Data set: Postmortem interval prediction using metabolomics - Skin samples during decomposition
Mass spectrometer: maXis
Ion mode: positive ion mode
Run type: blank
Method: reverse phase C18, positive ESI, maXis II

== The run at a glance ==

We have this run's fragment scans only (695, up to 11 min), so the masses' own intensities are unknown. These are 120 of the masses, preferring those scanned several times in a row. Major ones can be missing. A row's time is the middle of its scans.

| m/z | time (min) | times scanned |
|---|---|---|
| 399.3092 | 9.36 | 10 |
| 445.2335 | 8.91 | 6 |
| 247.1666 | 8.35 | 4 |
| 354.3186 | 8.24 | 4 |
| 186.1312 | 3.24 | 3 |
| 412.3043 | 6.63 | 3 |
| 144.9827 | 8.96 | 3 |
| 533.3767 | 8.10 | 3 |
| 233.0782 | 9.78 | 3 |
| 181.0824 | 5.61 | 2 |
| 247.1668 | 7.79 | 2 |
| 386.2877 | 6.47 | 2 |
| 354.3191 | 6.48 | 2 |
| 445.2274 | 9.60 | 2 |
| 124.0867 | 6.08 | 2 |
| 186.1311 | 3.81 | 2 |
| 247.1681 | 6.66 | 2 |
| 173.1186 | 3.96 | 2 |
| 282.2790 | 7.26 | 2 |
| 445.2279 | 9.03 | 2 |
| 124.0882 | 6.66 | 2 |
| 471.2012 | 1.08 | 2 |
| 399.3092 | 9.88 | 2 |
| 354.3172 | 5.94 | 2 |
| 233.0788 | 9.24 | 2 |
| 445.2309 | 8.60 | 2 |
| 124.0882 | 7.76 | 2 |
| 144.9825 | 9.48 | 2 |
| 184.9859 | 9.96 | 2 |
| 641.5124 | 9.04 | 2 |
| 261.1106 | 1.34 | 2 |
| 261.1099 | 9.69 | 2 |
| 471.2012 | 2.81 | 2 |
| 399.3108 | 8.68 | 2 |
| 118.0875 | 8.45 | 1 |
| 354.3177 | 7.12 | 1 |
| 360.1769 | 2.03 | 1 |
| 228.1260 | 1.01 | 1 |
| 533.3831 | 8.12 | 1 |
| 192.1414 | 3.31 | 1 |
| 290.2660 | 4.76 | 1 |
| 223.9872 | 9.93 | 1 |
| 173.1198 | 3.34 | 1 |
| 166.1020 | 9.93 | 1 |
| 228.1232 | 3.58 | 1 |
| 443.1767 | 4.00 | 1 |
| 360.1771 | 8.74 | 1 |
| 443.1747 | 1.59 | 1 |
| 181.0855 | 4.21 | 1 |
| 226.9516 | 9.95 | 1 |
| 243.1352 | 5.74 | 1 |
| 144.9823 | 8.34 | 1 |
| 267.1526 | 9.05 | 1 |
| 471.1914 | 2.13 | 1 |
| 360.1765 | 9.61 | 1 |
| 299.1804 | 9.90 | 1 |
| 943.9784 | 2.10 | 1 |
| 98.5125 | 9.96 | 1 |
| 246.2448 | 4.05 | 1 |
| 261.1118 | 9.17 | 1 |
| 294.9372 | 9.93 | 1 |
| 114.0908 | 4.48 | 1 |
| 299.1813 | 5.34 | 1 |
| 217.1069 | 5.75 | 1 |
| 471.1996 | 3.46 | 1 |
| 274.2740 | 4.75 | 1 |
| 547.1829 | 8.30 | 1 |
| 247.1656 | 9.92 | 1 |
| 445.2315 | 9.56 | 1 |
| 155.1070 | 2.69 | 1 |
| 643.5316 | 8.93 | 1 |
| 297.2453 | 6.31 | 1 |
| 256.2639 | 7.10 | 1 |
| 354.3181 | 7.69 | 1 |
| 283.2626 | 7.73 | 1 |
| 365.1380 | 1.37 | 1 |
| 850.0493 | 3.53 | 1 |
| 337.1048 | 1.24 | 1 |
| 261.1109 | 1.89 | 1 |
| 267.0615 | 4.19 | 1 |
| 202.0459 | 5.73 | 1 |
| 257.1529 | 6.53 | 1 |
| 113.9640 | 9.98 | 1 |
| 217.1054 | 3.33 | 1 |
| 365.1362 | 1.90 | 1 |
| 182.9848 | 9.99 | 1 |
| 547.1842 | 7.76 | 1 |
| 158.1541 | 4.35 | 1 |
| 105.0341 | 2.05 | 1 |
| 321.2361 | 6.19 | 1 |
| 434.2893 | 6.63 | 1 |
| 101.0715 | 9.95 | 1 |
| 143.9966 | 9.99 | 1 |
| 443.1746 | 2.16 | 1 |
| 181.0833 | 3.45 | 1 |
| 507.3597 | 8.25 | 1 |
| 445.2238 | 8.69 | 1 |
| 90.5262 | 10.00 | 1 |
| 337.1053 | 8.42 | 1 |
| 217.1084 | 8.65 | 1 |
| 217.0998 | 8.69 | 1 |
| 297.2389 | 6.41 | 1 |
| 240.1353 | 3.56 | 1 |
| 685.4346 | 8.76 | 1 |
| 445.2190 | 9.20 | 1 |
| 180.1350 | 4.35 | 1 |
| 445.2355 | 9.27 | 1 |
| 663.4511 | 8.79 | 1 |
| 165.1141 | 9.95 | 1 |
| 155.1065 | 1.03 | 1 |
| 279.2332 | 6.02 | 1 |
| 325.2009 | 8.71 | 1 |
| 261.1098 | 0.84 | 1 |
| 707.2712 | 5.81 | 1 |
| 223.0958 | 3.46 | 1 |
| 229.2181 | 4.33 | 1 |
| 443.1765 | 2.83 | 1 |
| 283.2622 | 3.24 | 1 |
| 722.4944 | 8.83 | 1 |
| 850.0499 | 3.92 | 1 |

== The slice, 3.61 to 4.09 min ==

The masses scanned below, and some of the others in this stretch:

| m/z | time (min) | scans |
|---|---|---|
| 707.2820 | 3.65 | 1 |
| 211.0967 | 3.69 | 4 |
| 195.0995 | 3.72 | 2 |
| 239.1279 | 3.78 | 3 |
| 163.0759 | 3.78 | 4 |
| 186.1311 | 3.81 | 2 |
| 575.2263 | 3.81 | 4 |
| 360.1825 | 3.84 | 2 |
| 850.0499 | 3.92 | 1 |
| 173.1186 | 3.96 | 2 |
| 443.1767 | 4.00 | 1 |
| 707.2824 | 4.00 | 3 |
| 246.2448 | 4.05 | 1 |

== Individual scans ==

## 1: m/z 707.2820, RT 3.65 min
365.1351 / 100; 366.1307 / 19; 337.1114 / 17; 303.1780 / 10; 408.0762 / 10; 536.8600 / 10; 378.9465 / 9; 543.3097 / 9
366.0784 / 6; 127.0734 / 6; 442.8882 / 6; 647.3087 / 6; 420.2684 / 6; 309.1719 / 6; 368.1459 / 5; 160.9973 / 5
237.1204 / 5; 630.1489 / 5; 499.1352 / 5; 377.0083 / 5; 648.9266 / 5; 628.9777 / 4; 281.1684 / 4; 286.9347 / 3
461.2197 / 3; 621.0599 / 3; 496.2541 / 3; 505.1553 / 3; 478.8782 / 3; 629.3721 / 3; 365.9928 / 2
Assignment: [2M+Na]+ of C20H22O5; best candidate, uncertain: Di(propylene glycol) dibenzoate, CC(COCC(C)OC(=O)c1ccccc1)OC(=O)c1ccccc1. Another ion of the same compound would help confirm this.
Peak assignments:
  309.1719 C17H25O5+
  127.0734 C5H12NaO2+

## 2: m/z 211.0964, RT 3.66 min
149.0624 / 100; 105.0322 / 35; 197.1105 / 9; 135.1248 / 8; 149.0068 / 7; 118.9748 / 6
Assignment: Ion formula probably C11H15O4+. Some main peaks are unassigned, so the spectrum may be mixed.

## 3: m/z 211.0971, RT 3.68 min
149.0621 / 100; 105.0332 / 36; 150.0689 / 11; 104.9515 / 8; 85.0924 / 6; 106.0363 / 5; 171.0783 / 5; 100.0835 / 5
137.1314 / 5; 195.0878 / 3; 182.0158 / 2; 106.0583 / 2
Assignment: Ion formula C11H15O4+; adduct and structure open. A better scan would help confirm this. Some main peaks are unassigned, so the spectrum may be mixed.

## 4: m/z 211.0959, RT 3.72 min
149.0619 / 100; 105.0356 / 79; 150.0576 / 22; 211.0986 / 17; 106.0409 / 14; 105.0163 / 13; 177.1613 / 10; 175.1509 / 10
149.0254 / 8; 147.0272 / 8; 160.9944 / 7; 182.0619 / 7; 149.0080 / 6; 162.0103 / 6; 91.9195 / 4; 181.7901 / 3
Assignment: Ion formula C11H15O4+; adduct and structure open. A better scan would help confirm this. Some main peaks are unassigned, so the spectrum may be mixed.

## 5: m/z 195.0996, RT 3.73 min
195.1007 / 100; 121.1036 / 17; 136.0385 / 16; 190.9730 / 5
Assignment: Ion formula probably C11H15O3+. A better scan would help confirm this.

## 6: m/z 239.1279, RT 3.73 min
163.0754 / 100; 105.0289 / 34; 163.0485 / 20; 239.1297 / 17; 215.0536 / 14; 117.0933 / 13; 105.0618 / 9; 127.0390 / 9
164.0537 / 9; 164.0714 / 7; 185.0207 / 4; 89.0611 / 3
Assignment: Likely formula C13H18O4 ([M+H]+, ion C13H19O4+). Likely class: Benzene and substituted derivatives. A better scan would help confirm this.
Peak assignments:
  239.1297 C13H19O4+ (precursor)
  163.0754 C10H11O2+ (loss of C3H8O2)
  127.0390 C6H7O3+ (loss of C7H12O)

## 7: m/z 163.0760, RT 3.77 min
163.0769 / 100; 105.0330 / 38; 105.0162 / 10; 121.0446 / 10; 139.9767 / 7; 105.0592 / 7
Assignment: Ion formula probably C10H11O2+.
Peak assignments:
  163.0769 C10H11O2+ (precursor)
  105.0330 C7H5O+ (loss of C3H6O)

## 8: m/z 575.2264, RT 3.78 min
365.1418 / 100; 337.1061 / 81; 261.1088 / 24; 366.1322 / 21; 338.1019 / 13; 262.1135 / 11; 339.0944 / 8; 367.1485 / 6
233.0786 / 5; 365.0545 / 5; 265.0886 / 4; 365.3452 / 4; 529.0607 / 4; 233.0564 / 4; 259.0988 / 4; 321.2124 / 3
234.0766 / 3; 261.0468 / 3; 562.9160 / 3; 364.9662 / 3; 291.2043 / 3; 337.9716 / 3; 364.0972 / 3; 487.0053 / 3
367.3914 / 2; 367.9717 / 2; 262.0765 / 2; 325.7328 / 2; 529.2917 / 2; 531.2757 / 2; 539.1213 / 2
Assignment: Likely formula C31H36O9 ([M+Na]+, ion C31H36NaO9+).
Peak assignments:
  367.1485 C20H24NaO5+
  365.1418 C22H21O5+
  261.1088 C13H18NaO4+

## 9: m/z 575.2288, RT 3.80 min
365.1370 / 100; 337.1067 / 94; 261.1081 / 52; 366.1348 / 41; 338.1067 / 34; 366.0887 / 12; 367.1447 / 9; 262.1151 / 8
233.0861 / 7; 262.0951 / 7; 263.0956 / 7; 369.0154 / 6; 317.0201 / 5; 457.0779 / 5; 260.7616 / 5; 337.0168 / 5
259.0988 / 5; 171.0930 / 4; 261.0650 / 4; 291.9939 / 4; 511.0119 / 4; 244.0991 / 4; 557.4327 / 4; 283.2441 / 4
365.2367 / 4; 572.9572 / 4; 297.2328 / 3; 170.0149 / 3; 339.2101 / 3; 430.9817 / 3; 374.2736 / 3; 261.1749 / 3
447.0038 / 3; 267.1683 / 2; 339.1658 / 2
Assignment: Likely formula C31H36O9 ([M+Na]+, ion C31H36NaO9+). A better scan would help confirm this.
Peak assignments:
  261.1081 C13H18NaO4+
  259.0988 C15H15O4+

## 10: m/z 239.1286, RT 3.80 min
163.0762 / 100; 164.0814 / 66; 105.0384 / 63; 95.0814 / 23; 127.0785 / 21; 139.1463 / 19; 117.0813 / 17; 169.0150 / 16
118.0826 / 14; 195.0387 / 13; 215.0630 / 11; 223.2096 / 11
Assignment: Ion formula C13H19O4+; adduct and structure open. A better scan would help confirm this. Some main peaks are unassigned, so the spectrum may be mixed.

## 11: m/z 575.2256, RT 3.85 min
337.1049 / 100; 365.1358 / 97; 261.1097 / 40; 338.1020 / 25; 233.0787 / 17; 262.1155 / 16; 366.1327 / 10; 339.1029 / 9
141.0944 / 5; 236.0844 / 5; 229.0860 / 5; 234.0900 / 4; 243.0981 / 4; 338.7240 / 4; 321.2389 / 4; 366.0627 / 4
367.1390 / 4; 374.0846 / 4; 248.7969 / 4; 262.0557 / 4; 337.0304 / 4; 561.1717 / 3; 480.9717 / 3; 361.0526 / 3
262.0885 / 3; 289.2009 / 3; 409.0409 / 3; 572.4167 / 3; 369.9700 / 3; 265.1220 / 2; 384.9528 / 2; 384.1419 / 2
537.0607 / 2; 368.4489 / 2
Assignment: Likely formula C31H36O9 ([M+Na]+, ion C31H36NaO9+).
Peak assignments:
  243.0981 C13H16NaO3+

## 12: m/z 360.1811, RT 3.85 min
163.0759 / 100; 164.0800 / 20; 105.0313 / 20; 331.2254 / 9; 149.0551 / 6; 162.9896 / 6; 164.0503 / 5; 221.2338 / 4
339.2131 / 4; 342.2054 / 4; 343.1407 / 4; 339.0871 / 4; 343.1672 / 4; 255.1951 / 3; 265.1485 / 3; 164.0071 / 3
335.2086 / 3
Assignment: Tentatively Di(propylene glycol) dibenzoate, CC(COCC(C)OC(=O)c1ccccc1)OC(=O)c1ccccc1 or a related isomer (C20H22O5, [M+NH4]+). A better scan would help confirm this.
Structure candidates for C20H22O5 [M+NH4]+, most likely first:
  Di(propylene glycol) dibenzoate, CC(COCC(C)OC(=O)c1ccccc1)OC(=O)c1ccccc1 0.26
  2-(2-benzoyloxypropoxy)propyl benzoate, CC(COC(=O)c1ccccc1)OCC(C)OC(=O)c1ccccc1 0.09
  2-(1-benzoyloxypropan-2-yloxy)propyl benzoate, CC(COC(=O)c1ccccc1)OC(C)COC(=O)c1ccccc1 0.08
  3-(3-benzoyloxypropoxy)propyl benzoate, O=C(OCCCOCCCOC(=O)c1ccccc1)c1ccccc1 0.06
  not listed 0.51
Peak assignments:
  163.0759 C10H11O2+ (loss of C10H15NO3)

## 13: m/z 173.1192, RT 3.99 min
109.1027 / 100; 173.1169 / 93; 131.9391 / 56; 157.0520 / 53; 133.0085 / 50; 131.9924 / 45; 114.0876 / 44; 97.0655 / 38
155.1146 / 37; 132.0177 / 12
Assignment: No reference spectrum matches. Formula: undetermined. Mass differences fit CH2O2 + H2O to 109.1027. Small ions: 109.1027 C8H13+.

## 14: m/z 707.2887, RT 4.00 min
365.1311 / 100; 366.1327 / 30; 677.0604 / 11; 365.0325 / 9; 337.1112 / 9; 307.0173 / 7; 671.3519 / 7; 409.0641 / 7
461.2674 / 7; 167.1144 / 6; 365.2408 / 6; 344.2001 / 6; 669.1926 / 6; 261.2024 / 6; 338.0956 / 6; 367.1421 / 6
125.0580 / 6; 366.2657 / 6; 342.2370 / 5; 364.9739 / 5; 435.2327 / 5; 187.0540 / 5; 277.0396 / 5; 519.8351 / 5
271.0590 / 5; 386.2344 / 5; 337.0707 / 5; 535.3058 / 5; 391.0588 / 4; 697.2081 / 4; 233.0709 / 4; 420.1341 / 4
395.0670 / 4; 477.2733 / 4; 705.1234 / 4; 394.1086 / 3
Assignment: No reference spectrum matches. Formula: undetermined.

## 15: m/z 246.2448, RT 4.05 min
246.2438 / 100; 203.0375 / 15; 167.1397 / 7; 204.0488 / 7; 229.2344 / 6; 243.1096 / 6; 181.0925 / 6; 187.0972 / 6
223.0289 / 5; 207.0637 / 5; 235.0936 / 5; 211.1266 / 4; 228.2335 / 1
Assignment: Ion formula probably C14H32NO2+. A better scan would help confirm this.

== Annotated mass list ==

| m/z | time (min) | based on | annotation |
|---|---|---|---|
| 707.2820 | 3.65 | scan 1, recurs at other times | tentatively Di(propylene glycol) dibenzoate, C20H22O5 [2M+Na]+, usually a lab contaminant (perhaps background, or a peak's tail) |
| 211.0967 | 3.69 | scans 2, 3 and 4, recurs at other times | tentatively C11H15O4+ (the spectrum may be mixed) (perhaps background, or a peak's tail) |
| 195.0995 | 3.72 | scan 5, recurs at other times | tentatively C11H15O3+ (perhaps background, or a peak's tail) |
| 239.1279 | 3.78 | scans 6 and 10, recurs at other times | probably C13H18O4 [M+H]+ (perhaps background, or a peak's tail) |
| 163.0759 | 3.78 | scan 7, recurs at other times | tentatively C10H11O2+ (perhaps background, or a peak's tail) |
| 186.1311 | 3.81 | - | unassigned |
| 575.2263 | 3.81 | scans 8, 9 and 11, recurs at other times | probably C31H36O9 [M+Na]+ (perhaps background, or a peak's tail) |
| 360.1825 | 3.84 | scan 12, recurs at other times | tentatively Di(propylene glycol) dibenzoate or an isomer, C20H22O5 [M+NH4]+, usually a lab contaminant (perhaps background, or a peak's tail) |
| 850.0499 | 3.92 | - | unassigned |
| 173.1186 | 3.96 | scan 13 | unassigned |
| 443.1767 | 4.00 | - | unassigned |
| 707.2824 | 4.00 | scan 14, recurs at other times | unassigned (perhaps background, or a peak's tail) |
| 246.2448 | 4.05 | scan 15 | tentatively C14H32NO2+ |